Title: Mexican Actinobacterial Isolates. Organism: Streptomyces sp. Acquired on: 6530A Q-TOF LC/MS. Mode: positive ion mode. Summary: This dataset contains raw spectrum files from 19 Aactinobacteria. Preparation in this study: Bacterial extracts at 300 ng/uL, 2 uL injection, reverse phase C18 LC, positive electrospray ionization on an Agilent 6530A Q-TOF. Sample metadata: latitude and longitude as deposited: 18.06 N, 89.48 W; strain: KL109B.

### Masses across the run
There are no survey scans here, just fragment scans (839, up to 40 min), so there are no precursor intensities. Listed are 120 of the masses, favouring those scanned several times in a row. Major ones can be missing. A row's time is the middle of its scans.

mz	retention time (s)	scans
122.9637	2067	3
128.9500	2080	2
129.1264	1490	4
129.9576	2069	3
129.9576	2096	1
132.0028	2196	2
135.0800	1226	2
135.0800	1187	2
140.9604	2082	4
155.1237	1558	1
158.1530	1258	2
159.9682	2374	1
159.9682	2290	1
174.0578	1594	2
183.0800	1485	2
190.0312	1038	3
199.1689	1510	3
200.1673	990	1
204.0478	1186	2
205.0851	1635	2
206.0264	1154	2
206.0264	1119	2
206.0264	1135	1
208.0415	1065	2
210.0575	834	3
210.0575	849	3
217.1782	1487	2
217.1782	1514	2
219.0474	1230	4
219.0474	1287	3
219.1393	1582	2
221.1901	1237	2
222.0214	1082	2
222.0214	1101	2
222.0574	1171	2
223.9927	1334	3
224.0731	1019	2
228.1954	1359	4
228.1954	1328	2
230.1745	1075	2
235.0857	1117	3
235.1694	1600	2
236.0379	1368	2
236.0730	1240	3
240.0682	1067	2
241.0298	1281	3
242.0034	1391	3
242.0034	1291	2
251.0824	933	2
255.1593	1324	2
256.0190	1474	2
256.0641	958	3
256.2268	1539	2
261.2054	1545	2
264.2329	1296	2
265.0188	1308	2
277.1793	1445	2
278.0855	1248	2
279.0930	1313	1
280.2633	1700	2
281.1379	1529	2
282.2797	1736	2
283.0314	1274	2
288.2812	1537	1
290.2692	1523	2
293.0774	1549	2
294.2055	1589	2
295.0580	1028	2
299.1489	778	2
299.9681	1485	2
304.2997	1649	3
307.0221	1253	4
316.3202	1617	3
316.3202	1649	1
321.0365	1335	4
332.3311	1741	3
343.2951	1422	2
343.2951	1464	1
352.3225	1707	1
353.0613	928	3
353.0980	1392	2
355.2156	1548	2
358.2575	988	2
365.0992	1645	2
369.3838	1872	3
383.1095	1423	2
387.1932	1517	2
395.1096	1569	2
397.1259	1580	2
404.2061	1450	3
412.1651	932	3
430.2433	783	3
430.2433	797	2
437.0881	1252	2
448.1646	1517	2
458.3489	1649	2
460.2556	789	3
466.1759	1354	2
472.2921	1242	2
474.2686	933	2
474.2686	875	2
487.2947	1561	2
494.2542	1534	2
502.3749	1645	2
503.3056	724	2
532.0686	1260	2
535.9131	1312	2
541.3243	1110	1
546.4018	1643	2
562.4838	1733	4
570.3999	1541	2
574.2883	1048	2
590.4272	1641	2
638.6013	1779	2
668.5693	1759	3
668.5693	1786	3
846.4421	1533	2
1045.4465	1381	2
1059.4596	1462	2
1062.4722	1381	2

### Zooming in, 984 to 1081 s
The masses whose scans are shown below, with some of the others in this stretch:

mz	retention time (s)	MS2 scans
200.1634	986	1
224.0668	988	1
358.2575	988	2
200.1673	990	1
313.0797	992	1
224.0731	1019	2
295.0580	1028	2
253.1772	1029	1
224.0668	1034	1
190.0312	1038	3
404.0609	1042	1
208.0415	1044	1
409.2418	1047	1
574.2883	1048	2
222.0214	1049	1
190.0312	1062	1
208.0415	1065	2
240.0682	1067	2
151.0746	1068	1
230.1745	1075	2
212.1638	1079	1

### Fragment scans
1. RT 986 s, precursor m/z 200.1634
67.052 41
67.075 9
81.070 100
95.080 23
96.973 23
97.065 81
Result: Tentative composition C11H22NO2+. Confidence 0.82.
Annotated peaks: 81.070 C6H9+; 97.065 C6H9O+

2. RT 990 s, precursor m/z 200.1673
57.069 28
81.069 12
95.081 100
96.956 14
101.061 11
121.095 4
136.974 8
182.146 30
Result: Tentative composition C11H22NO2+. This scan alone may not settle the call. Some main peaks are unassigned, so the spectrum may be mixed.

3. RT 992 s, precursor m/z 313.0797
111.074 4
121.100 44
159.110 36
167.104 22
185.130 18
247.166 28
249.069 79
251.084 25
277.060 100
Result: Losses from the precursor: 2 H2O to 277.060. Formula candidates: C12H17N4O2S2+ 0.08. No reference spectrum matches.

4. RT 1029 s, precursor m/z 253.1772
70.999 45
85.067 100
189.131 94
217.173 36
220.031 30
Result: Tentative composition C15H25O3+. This scan alone may not settle the call. Some main peaks are unassigned, so the spectrum may be mixed.

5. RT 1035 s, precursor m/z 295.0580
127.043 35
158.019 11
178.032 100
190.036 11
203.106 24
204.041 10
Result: Formula candidates: C13H15N2O2S2+ 0.49. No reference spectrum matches.

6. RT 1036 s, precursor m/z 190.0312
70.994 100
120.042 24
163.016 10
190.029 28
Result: [M+H-H2O]+ of C10H9NO2S, probably Aeruginol, OCc1csc(-c2ccccc2O)n1. Confidence 0.79.
Structure candidates for C10H9NO2S [M+H-H2O]+, most likely first: 0.79 Aeruginol, OCc1csc(-c2ccccc2O)n1; 0.21 none of these
Annotated peaks: 70.994 C3H3S+

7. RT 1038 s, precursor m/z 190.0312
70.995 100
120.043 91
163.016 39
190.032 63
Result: [M+H-H2O]+ of C10H9NO2S, probably Aeruginol, OCc1csc(-c2ccccc2O)n1. This scan alone may not settle the call. Confidence 0.74.
Structure candidates for C10H9NO2S [M+H-H2O]+, most likely first: 0.74 Aeruginol, OCc1csc(-c2ccccc2O)n1; 0.26 none of these
Annotated peaks: 70.995 C3H3S+; 120.043 C7H6NO+; 190.032 C10H8NOS+ precursor

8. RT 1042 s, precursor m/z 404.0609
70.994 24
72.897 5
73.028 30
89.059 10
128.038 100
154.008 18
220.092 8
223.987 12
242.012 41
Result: Fragments with one fitting formula: 89.059 C4H9O2+, 73.028 C3H5O2+. Formula: undetermined. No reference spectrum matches.

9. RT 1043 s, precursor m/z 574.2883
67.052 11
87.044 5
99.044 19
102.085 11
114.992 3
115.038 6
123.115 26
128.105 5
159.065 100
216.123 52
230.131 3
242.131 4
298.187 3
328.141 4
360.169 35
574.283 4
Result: Tentative composition C27H44NO12+. This scan alone may not settle the call. Confidence 0.75.
Annotated peaks: 87.044 C4H7O2+; 99.044 C5H7O2+; 115.038 C5H7O3+; 123.115 C9H15+; 159.065 C7H11O4+; 216.123 C10H18NO4+; 360.169 C16H26NO8+; 574.283 C27H44NO12+ precursor

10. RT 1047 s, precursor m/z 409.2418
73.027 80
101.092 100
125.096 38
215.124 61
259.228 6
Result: The ion is C19H37O9+. This scan alone may not settle the call. Some main peaks are unassigned, so the spectrum may be mixed.

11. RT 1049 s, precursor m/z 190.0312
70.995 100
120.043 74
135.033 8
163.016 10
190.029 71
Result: Formula candidates: C10H8NOS+ 0.52. The first would be C10H7NOS as [M+H]+. Assuming C10H8NOS+: peaks explained: 120.043 C7H6NO+, 70.995 C3H3S+. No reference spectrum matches.

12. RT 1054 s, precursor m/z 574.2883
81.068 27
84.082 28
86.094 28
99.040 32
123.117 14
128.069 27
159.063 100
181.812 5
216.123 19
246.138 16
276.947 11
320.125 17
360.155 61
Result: Tentative composition C27H44NO12+. This scan alone may not settle the call. Confidence 0.75.
Annotated peaks: 81.068 C6H9+; 84.082 C5H10N+; 123.117 C9H15+; 128.069 C6H10NO2+; 159.063 C7H11O4+; 216.123 C10H18NO4+

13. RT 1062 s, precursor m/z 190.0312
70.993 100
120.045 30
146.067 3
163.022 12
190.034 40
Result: [M+H-H2O]+ of C10H9NO2S, probably Aeruginol, OCc1csc(-c2ccccc2O)n1. Confidence 0.79.
Structure candidates for C10H9NO2S [M+H-H2O]+, most likely first: 0.79 Aeruginol, OCc1csc(-c2ccccc2O)n1; 0.21 none of these
Annotated peaks: 70.993 C3H3S+; 120.045 C7H6NO+; 163.022 C9H7OS+; 190.034 C10H8NOS+ precursor

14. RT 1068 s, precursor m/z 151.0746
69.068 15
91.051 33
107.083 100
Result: Likely formula C9H10O2 ([M+H]+, ion C9H11O2+). Confidence 0.88.
Annotated peaks: 107.083 C8H11+

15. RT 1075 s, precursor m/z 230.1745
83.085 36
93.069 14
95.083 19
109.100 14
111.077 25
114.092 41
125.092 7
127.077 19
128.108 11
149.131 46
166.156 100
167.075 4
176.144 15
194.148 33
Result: Tentative composition C12H24NO3+. Confidence 0.83.
Annotated peaks: 83.085 C6H11+; 93.069 C7H9+; 109.100 C8H13+; 114.092 C6H12NO+; 127.077 C7H11O2+; 128.108 C7H14NO+; 149.131 C11H17+; 176.144 C12H18N+

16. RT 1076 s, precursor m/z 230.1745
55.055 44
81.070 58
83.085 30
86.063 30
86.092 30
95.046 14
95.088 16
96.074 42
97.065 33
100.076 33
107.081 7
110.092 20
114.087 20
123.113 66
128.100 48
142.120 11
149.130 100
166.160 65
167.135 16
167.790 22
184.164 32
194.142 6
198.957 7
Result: Tentative composition C12H24NO3+. Some main peaks are unassigned, so the spectrum may be mixed.

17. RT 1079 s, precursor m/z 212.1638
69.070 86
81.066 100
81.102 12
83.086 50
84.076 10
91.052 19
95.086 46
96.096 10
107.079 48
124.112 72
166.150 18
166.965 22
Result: Tentative composition C12H22NO2+. Confidence 0.70.
Annotated peaks: 69.070 C5H9+; 83.086 C6H11+; 95.086 C7H11+; 124.112 C8H14N+

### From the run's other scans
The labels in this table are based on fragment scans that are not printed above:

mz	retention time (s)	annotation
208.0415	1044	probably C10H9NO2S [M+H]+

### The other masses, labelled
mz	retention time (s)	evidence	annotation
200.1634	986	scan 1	tentatively C11H22NO2+
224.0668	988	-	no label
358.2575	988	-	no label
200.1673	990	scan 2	tentatively C11H22NO2+ (the spectrum may be mixed)
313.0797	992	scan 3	no label
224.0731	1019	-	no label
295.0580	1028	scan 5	no label
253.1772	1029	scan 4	tentatively C15H25O3+ (the spectrum may be mixed)
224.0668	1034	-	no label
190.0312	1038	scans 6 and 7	likely Aeruginol, C10H9NO2S [M+H-H2O]+
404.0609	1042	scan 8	no label
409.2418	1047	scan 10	probably C19H37O9+ (the spectrum may be mixed)
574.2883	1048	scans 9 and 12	tentatively C27H44NO12+
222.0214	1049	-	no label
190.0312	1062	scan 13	likely Aeruginol, C10H9NO2S [M+H-H2O]+
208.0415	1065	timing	probably [M+H]+ of the molecule that gives 190.0312 (likely Aeruginol)
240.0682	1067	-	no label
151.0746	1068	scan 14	probably C9H10O2 [M+H]+
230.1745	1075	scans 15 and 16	tentatively C12H24NO3+
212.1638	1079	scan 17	tentatively C12H22NO2+

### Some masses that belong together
- At 1062 s, 2 masses probably come from one molecule, likely Aeruginol (C10H9NO2S): 190.0312 [M+H-H2O]+ and 208.0415 [M+H]+.